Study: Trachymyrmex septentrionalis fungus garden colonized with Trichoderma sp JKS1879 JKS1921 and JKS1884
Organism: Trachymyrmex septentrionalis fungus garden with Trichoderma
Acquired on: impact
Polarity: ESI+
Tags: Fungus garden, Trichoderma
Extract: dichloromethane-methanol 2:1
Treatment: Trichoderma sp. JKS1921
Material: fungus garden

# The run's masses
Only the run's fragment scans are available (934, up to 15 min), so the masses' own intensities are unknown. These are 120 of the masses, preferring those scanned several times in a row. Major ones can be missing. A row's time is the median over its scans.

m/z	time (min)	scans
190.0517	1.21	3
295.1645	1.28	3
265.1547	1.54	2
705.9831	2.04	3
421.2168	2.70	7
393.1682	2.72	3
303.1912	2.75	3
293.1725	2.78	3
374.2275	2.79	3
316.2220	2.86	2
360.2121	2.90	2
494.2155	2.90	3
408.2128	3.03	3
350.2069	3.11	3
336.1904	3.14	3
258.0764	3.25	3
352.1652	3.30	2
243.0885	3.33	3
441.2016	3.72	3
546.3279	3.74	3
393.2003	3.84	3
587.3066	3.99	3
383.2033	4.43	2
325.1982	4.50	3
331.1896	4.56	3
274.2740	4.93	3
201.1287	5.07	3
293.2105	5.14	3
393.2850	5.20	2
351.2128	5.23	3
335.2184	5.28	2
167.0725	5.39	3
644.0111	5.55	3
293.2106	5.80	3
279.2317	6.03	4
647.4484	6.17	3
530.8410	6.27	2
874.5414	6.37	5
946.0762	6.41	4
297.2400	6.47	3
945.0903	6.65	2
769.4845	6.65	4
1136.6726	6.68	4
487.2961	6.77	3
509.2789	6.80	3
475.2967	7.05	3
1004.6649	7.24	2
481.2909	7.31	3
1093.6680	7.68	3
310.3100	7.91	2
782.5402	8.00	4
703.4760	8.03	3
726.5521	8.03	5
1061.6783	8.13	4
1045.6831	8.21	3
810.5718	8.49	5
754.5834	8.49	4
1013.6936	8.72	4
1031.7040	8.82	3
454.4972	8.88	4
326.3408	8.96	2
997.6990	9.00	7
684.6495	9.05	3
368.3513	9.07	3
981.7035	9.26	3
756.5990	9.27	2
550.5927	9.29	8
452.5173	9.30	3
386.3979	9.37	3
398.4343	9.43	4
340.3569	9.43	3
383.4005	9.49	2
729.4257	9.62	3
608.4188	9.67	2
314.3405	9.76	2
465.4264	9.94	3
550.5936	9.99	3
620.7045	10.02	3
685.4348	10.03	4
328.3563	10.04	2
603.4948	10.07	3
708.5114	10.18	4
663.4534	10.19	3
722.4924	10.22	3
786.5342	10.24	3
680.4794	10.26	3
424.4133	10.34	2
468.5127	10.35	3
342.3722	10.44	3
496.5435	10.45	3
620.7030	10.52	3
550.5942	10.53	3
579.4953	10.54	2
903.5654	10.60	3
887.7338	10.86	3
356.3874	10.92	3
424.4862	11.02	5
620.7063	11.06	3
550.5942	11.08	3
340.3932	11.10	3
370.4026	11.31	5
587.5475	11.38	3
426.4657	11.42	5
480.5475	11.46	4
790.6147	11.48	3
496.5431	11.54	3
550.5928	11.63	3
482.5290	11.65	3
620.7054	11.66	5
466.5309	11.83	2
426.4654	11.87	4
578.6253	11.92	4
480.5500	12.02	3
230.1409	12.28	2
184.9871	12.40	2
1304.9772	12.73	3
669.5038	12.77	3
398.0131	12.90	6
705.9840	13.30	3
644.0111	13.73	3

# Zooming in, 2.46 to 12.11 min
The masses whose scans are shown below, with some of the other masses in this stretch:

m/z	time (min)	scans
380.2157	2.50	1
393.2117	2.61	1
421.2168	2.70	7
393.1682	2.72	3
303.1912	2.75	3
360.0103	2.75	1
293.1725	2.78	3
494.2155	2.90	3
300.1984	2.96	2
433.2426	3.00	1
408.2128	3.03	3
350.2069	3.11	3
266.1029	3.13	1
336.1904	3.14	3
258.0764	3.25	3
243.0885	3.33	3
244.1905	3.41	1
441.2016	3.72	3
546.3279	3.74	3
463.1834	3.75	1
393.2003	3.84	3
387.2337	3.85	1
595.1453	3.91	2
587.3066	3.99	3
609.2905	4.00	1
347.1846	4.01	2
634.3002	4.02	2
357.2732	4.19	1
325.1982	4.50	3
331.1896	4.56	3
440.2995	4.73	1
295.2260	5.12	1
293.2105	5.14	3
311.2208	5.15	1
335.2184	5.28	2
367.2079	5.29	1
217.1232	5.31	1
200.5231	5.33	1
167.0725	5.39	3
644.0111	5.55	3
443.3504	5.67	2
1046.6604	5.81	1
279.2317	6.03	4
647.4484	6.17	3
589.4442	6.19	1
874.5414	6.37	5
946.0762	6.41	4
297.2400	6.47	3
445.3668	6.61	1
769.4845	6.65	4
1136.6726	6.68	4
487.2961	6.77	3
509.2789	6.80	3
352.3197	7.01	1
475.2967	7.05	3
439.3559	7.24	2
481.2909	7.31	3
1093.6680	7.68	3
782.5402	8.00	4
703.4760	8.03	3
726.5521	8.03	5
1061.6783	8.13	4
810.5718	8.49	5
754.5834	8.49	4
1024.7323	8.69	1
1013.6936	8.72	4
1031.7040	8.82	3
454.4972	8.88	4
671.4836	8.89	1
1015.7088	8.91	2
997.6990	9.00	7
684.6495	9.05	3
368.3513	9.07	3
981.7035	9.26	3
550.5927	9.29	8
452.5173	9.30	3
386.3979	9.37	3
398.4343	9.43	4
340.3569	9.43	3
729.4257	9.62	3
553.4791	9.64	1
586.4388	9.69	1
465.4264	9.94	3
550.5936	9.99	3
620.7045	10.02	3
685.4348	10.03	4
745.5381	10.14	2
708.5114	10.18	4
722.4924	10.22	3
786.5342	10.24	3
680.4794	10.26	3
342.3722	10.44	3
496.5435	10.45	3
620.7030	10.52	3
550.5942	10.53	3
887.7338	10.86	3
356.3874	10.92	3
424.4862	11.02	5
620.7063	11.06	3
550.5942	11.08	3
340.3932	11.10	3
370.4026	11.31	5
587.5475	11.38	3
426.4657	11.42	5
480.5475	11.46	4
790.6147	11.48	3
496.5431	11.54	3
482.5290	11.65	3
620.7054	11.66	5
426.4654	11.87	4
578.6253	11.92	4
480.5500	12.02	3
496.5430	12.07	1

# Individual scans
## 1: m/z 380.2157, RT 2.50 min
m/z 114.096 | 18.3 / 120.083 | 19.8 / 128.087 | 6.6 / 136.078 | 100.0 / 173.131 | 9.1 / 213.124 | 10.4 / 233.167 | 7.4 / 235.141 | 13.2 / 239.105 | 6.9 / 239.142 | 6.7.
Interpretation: The ion is C19H30N3O5+. A better scan would help confirm this. Some main peaks are unassigned, so the spectrum may be mixed.

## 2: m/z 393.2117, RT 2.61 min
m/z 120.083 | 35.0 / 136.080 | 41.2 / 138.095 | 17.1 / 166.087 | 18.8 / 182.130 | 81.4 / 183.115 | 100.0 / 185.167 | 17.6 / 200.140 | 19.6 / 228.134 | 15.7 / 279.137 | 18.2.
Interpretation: Likely formula C19H28N4O5 ([M+H]+, ion C19H29N4O5+). (p = 0.81).
Possible structures for C19H28N4O5 [M+H]+ (probability): 21% Gln-Val-Phe, CC(C)C(NC(=O)C(N)CCC(N)=O)C(=O)NC(Cc1ccccc1)C(=O)O; 79% other
Peak formulas, by exact mass: m/z 120.083 C8H10N+; m/z 166.087 C9H12NO2+; m/z 182.130 C9H16N3O+; m/z 183.115 C9H15N2O2+; m/z 200.140 C9H18N3O2+; m/z 228.134 C10H18N3O3+; m/z 279.137 C14H19N2O4+

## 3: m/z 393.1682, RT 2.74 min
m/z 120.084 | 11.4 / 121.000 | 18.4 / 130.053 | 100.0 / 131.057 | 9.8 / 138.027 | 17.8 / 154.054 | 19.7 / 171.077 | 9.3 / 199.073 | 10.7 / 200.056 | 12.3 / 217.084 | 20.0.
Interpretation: Likely formula C16H28N2O7S ([M+H]+, ion C16H29N2O7S+). (p = 0.84).
Peak formulas, by exact mass: m/z 120.084 C5H14NS+; m/z 130.053 C8H6N2+•; m/z 154.054 C4H12NO3S+; m/z 171.077 C7H11N2O3+; m/z 199.073 C8H11N2O4+; m/z 217.084 C8H13N2O5+

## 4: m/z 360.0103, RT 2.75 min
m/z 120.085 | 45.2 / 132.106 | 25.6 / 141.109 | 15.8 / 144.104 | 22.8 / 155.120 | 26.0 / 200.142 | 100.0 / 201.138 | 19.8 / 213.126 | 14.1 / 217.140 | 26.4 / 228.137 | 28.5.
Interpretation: By mass alone: 155.120 C8H15N2O+, 144.104 C7H14NO2+.

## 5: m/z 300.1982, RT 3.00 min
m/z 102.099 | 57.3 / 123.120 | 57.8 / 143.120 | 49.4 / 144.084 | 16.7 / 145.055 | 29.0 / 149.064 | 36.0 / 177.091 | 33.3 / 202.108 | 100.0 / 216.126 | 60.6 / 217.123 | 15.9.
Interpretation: No confident match or formula.

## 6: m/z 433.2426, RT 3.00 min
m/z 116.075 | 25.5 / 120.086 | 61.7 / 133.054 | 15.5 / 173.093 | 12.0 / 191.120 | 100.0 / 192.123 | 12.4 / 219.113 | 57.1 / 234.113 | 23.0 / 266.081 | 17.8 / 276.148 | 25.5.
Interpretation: Likely formula C22H32N4O5 ([M+H]+, ion C22H33N4O5+). A better scan would help confirm this. (p = 0.82).
Peak formulas, by exact mass: m/z 173.093 C7H13N2O3+; m/z 191.120 C11H15N2O+; m/z 219.113 C12H15N2O2+; m/z 234.113 C13H16NO3+; m/z 266.081 C11H12N3O5+; m/z 276.148 C15H20N2O3+•

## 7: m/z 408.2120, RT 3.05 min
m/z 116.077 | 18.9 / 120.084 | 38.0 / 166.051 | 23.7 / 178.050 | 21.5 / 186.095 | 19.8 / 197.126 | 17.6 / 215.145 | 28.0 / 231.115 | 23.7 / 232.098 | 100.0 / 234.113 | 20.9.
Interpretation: [M+H]+ of C20H29N3O6; probably CCC(C)C(NC(=O)CCC(N)C(=O)O)C(=O)NC(Cc1ccccc1)C(=O)O or a near isomer. A better scan would help confirm this. (p = 0.78).
Peak formulas, by exact mass: m/z 166.051 C8H8NO3+; m/z 178.050 C9H8NO3+; m/z 215.145 C15H19O+; m/z 231.115 C13H15N2O2+; m/z 232.098 C13H14NO3+; m/z 234.113 C13H16NO3+

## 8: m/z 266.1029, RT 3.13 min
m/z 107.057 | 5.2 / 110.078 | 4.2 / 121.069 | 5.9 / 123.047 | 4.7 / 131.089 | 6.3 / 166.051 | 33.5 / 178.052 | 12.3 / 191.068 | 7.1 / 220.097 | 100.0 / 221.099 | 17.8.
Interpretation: Candidate ion formulas, none certain: C13H16NO5+ 0.86. Top candidate: [M+H]+ of C13H15NO5. If C13H16NO5+: peaks explained: 220.097 C12H14NO3+, 178.052 C9H8NO3+, 166.051 C8H8NO3+.

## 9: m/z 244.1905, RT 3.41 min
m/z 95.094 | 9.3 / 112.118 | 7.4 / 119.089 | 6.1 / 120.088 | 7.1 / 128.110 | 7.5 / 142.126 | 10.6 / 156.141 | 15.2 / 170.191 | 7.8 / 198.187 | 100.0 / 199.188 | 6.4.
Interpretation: Likely formula C13H25NO3 ([M+H]+, ion C13H26NO3+). (p = 0.87). Class: Carboxylic acids and derivatives.
Peak formulas, by exact mass: m/z 170.191 C11H24N+ (loss of C2H2O3); m/z 198.187 C12H24NO+ (loss of CH2O2)

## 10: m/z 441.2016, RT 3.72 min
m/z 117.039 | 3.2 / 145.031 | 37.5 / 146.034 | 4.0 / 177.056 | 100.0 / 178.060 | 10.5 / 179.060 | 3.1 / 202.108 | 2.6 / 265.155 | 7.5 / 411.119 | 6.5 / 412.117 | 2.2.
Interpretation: Best structure, with high confidence: Diferuloyl putrescine, COc1cc(C=CC(=O)NCCCCNC(=O)C=Cc2ccc(O)c(OC)c2)ccc1O (C24H28N2O6, [M+H]+). (p = 0.92). Class: Cinnamic acids and derivatives.
Possible structures for C24H28N2O6 [M+H]+ (probability): 92% Diferuloyl putrescine, COc1cc(C=CC(=O)NCCCCNC(=O)C=Cc2ccc(O)c(OC)c2)ccc1O; 8% other
Peak formulas, by exact mass: m/z 177.056 C10H9O3+ feruloyl acylium; m/z 265.155 C14H21N2O3+

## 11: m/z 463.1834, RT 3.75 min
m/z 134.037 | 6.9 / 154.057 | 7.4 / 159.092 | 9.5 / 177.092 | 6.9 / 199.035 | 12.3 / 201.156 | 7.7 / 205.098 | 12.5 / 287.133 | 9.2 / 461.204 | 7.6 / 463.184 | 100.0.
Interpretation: Comes out with scan 10, and the two masses fit one molecule, C24H28N2O6, as [M+H]+ there and [M+Na]+ here. Tentatively Diferuloyl putrescine, COc1cc(C=CC(=O)NCCCCNC(=O)C=Cc2ccc(O)c(OC)c2)ccc1O or a related isomer (C24H28N2O6, [M+Na]+). This ion alone may not settle the call. (p = 0.60).
Peak formulas, by exact mass: m/z 134.037 C8H6O2+•; m/z 159.092 C10H11N2+; m/z 177.092 C11H13O2+; m/z 205.098 C11H13N2O2+; m/z 463.184 C24H28N2NaO6+ (precursor)

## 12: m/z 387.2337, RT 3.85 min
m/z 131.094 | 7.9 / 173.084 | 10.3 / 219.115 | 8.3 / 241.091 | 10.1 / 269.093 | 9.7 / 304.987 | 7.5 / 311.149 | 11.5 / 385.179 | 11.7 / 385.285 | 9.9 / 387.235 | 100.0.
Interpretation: Tentative composition C18H36NaO7+. A better scan would help confirm this.

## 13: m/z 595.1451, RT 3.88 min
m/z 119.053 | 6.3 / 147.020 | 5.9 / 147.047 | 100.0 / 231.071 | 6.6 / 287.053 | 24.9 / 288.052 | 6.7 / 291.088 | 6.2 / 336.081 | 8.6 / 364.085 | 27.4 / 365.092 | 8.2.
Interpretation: The ion is C30H27O13+. Some main peaks are unassigned, so the spectrum may be mixed.

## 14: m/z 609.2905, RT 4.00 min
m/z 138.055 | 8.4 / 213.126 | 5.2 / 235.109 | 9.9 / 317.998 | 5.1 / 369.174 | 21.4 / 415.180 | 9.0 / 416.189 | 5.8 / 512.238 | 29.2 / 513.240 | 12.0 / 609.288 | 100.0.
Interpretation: Likely formula C30H42N4O8 ([M+Na]+, ion C30H42N4NaO8+). A better scan would help confirm this. (p = 0.88).
Peak formulas, by exact mass: m/z 512.238 C25H35N3NaO7+ (loss of C5H7NO); m/z 609.288 C30H42N4NaO8+ (precursor)

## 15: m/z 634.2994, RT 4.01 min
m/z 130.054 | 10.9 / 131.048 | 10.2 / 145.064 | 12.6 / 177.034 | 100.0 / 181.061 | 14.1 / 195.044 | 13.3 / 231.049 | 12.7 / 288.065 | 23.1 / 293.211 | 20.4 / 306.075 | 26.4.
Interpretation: Tentative composition C28H48N3O11S+. (p = 0.81).
Peak formulas, by exact mass: m/z 130.054 C8H6N2+•; m/z 131.048 C7H5N3+•; m/z 145.064 C8H7N3+•; m/z 181.061 C8H9N2O3+; m/z 195.044 C5H11N2O4S+

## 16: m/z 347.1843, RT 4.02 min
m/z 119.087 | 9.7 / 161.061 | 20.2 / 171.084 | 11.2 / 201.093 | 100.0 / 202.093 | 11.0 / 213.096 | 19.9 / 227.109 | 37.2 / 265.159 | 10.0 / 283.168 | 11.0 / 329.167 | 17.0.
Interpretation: Likely formula C20H26O5 ([M+H]+, ion C20H27O5+). (p = 0.82).
Peak formulas, by exact mass: m/z 119.087 C9H11+; m/z 161.061 C10H9O2+; m/z 201.093 C13H13O2+; m/z 227.109 C15H15O2+; m/z 265.159 C19H21O+

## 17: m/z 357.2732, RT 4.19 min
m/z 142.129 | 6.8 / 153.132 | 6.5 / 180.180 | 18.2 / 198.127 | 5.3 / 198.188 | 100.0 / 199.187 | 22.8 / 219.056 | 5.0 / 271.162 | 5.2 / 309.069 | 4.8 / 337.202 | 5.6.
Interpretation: Likely formula C19H36N2O4 ([M+H]+, ion C19H37N2O4+). (p = 0.85). Class: Carboxylic acids and derivatives. A better scan would help confirm this.
Peak formulas, by exact mass: m/z 198.188 C12H24NO+

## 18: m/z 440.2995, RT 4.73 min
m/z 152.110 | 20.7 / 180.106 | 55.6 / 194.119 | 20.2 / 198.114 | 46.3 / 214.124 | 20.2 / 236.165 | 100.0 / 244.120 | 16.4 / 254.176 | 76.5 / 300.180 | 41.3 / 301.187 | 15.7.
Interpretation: Tentative composition C24H42NO6+. (p = 0.69).
Peak formulas, by exact mass: m/z 194.119 C11H16NO2+; m/z 198.114 C10H16NO3+; m/z 214.124 C14H16NO+; m/z 236.165 C14H22NO2+; m/z 244.120 C11H18NO5+; m/z 254.176 C14H24NO3+; m/z 300.180 C15H26NO5+

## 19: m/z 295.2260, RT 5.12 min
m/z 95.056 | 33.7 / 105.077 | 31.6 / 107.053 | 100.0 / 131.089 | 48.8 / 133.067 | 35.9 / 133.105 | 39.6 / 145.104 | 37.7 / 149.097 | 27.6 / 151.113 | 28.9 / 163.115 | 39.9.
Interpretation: The ion is C18H31O3+. Some main peaks are unassigned, so the spectrum may be mixed.

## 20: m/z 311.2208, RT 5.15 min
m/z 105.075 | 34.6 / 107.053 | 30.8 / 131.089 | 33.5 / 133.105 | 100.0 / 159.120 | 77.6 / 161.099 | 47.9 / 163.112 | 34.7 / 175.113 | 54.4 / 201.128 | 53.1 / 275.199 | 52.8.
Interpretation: Tentative composition C18H31O4+. This ion alone may not settle the call. Some main peaks are unassigned, so the spectrum may be mixed.

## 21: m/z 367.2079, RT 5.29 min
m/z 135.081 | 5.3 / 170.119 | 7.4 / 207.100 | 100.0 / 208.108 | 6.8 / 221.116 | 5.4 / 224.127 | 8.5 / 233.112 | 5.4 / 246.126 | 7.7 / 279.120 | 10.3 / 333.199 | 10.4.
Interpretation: Tentatively the lipid FA 18:2;O4 (C18H32O6, [M+Na]+). (p = 0.52).
Peak formulas, by exact mass: m/z 135.081 C9H11O+; m/z 207.100 C10H16NaO3+; m/z 221.116 C11H18NaO3+; m/z 279.120 C13H20NaO5+ (loss of C5H12O)

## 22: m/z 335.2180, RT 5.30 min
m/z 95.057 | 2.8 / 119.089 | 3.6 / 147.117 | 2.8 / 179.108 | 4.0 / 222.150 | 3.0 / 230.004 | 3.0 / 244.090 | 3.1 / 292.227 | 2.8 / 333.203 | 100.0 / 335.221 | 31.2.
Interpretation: Tentative composition C18H32NaO4+. A better scan would help confirm this.

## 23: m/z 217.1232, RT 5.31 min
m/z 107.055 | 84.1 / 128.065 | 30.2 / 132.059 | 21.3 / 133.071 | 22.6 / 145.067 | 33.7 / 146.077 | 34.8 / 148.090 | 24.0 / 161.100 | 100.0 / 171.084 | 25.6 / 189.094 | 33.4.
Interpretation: Tentative composition C14H17O2+. A better scan would help confirm this. Some main peaks are unassigned, so the spectrum may be mixed.

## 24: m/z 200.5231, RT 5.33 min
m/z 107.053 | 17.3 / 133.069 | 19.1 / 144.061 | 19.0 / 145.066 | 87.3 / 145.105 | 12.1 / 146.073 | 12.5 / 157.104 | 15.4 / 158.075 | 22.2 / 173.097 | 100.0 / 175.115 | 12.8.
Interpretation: Not annotated.

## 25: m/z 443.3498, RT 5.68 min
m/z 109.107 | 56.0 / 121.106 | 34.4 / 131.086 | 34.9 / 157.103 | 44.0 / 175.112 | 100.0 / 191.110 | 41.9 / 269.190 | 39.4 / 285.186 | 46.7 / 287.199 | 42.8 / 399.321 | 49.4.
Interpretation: The ion is C29H47O3+.

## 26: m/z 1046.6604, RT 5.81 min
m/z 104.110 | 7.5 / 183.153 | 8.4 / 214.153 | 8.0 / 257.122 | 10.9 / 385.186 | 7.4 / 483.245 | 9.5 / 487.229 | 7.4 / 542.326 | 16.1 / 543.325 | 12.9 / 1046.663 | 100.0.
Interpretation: No annotation.

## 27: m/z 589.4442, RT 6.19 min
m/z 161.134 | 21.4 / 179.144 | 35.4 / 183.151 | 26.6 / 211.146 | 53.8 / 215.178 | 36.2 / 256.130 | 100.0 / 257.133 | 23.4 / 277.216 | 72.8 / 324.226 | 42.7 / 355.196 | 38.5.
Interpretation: Tentative composition C36H61O6+.

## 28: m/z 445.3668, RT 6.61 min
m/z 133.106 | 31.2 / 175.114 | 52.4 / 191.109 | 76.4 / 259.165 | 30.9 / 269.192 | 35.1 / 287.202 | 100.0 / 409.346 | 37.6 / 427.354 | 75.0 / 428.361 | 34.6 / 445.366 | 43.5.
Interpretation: Tentative composition C27H50NaO3+. This ion alone may not settle the call. Some main peaks are unassigned, so the spectrum may be mixed.

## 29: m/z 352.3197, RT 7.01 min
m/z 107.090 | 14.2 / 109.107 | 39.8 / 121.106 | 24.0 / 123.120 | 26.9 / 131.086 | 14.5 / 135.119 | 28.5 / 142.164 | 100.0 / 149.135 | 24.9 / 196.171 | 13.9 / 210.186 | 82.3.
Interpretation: Tentative composition C22H42NO2+. Some main peaks are unassigned, so the spectrum may be mixed.

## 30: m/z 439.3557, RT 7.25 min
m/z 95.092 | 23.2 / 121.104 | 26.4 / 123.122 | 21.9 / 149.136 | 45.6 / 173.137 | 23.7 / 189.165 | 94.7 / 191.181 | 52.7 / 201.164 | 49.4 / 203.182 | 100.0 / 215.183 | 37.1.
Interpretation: The ion is C30H47O2+. A better scan would help confirm this. (p = 0.98).
Peak formulas, by exact mass: m/z 189.165 C14H21+; m/z 191.181 C14H23+; m/z 201.164 C15H21+; m/z 203.182 C15H23+

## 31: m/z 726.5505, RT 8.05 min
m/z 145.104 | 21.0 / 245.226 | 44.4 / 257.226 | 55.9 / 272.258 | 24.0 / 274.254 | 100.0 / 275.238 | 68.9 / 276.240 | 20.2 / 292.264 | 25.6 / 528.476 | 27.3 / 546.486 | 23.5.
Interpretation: Likely formula C41H75NO9 ([M+H]+, ion C41H76NO9+). (p = 0.96). Class: Sphingolipids.
Peak formulas, by exact mass: m/z 245.226 C18H29+; m/z 257.226 C19H29+; m/z 272.258 C16H34NO2+; m/z 274.254 C19H32N+; m/z 275.238 C19H31O+; m/z 292.264 C19H34NO+

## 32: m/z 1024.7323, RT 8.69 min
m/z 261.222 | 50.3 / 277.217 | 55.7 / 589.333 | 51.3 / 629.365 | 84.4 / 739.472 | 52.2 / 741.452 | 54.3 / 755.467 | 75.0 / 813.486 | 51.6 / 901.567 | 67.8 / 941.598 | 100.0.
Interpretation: Unknown.

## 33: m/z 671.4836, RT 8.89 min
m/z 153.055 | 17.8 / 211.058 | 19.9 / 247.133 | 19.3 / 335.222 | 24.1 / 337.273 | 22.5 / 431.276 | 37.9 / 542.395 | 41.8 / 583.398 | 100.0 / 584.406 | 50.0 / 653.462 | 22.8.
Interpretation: Candidate ion formulas, none certain: C36H67N2O9+ 0.11.

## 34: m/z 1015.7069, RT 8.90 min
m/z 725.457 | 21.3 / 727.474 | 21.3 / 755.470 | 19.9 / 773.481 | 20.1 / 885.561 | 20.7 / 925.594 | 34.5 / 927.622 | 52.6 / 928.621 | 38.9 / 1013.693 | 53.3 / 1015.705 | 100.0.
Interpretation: Unknown.

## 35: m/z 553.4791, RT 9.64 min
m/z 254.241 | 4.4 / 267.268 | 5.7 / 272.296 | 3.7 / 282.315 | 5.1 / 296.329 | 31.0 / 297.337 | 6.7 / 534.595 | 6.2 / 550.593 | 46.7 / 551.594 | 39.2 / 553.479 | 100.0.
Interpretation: Tentative composition C32H66NaO5+. This ion alone may not settle the call.

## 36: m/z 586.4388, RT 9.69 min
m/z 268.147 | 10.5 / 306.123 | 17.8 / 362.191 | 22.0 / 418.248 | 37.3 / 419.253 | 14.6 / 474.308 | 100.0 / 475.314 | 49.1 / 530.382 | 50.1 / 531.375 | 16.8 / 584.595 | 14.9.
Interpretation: Tentative composition C36H61NO3P+. A better scan would help confirm this. Some main peaks are unassigned, so the spectrum may be mixed.

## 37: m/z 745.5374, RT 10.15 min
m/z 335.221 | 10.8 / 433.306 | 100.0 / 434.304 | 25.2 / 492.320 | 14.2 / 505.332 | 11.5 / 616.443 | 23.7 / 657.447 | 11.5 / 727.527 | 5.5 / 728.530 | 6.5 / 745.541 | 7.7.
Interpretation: Candidate ion formulas, none certain: C43H73N2O8+ 0.43.

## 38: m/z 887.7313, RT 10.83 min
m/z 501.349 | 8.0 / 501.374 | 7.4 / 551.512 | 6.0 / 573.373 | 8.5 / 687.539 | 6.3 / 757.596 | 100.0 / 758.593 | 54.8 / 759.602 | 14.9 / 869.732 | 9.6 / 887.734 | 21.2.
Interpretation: Tentative composition C53H100NaO8+. (p = 0.53).
Peak formulas, by exact mass: m/z 757.596 C45H82NaO7+; m/z 887.734 C53H100NaO8+ (precursor)

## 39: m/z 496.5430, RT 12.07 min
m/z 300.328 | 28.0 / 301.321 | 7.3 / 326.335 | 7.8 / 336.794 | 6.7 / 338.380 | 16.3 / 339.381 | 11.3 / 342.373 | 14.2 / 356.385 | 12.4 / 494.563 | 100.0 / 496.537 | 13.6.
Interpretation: The ion is C33H70NO+. A better scan would help confirm this.

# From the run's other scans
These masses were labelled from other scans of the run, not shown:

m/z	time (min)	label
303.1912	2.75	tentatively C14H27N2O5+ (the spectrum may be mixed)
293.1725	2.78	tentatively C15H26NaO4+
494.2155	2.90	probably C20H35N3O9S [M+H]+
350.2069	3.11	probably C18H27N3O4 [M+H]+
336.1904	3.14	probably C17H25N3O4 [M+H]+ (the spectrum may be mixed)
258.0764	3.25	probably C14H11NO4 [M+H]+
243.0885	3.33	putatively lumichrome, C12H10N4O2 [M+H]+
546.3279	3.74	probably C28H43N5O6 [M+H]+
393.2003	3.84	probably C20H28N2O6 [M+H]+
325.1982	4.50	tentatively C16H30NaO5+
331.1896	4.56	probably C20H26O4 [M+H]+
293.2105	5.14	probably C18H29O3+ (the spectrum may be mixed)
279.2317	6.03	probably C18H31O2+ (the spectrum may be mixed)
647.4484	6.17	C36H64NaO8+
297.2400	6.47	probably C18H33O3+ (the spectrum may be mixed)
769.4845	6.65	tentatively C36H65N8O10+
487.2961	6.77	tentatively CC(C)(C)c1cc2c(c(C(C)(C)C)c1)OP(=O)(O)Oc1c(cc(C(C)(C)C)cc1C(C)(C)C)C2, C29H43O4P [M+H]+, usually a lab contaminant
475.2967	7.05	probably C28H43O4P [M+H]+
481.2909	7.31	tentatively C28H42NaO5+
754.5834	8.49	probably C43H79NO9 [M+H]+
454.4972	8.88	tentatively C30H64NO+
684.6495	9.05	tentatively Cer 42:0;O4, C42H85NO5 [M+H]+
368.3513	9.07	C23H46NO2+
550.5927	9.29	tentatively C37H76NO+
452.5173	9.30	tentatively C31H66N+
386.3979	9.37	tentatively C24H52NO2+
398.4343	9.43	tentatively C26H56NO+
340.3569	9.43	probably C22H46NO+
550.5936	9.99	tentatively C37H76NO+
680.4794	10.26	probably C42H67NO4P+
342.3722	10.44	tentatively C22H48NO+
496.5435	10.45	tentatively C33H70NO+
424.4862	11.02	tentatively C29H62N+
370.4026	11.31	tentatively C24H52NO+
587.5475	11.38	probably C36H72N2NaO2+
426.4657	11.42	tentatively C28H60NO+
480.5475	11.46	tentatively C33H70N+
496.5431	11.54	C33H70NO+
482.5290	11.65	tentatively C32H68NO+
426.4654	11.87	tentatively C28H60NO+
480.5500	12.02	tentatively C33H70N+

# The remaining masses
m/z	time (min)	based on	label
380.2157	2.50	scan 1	probably C19H30N3O5+ (the spectrum may be mixed)
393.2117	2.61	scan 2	probably C19H28N4O5 [M+H]+
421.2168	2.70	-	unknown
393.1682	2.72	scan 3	probably C16H28N2O7S [M+H]+
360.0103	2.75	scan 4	unknown
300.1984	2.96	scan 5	unknown
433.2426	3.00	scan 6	probably C22H32N4O5 [M+H]+
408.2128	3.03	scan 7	likely CCC(C)C(NC(=O)CCC(N)C(=O)O)C(=O)NC(Cc1ccccc1)C(=O)O or an isomer, C20H29N3O6 [M+H]+
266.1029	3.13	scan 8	unknown
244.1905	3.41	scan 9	probably C13H25NO3 [M+H]+
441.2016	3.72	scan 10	Diferuloyl putrescine, C24H28N2O6 [M+H]+
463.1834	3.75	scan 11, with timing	probably [M+Na]+ of the molecule that gives 441.2016 (Diferuloyl putrescine)
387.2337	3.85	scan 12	tentatively C18H36NaO7+
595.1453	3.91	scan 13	probably C30H27O13+ (the spectrum may be mixed)
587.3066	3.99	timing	probably [M+H]+ of the molecule that gives 609.2905 (C30H42N4O8)
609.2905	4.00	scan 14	probably C30H42N4O8 [M+Na]+
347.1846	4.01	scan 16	probably C20H26O5 [M+H]+
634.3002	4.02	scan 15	tentatively C28H48N3O11S+
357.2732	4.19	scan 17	probably C19H36N2O4 [M+H]+
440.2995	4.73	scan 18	tentatively C24H42NO6+
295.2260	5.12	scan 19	probably C18H31O3+ (the spectrum may be mixed)
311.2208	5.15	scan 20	tentatively C18H31O4+ (the spectrum may be mixed)
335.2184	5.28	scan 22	tentatively C18H32NaO4+
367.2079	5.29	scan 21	tentatively FA 18:2;O4, C18H32O6 [M+Na]+
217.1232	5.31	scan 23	tentatively C14H17O2+ (the spectrum may be mixed)
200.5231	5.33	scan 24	unknown
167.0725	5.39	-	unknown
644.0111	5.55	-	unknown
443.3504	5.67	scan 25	probably C29H47O3+
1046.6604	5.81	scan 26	unknown
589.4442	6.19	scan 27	tentatively C36H61O6+
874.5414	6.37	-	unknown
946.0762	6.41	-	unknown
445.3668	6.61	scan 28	tentatively C27H50NaO3+ (the spectrum may be mixed)
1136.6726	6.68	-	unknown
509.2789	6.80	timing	probably [M+Na]+ of the molecule that gives 487.2961 (C29H43O4P), usually a lab contaminant
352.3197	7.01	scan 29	tentatively C22H42NO2+ (the spectrum may be mixed)
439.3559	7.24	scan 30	probably C30H47O2+
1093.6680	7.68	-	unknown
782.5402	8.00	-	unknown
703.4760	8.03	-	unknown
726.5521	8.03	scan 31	probably C41H75NO9 [M+H]+
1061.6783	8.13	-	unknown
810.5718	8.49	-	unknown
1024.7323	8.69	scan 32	unknown
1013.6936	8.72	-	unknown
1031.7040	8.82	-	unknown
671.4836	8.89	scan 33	unknown
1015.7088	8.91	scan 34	unknown
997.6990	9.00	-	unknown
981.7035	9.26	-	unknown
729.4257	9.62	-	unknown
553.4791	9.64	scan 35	tentatively C32H66NaO5+
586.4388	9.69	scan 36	tentatively C36H61NO3P+ (the spectrum may be mixed)
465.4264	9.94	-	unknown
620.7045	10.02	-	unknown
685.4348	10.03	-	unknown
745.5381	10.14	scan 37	unknown
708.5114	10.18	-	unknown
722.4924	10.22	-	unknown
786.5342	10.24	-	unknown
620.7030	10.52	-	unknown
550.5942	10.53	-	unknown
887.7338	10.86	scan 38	tentatively C53H100NaO8+
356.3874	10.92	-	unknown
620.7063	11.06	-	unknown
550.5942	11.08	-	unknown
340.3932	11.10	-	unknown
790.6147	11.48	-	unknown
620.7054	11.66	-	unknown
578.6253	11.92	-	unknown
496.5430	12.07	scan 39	probably C33H70NO+

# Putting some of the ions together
- At 3.72 min, 2 masses probably come from one molecule, Diferuloyl putrescine (C24H28N2O6): 441.2016 [M+H]+ and 463.1834 [M+Na]+.
- At 4.00 min, 2 masses probably come from one molecule, C30H42N4O8: 609.2905 [M+Na]+ and 587.3066 [M+H]+.
- At 6.77 min, 2 masses probably come from one molecule, tentatively CC(C)(C)c1cc2c(c(C(C)(C)C)c1)OP(=O)(O)Oc1c(cc(C(C)(C)C)cc1C(C)(C)C)C2 (C29H43O4P), usually a lab contaminant: 487.2961 [M+H]+ and 509.2789 [M+Na]+.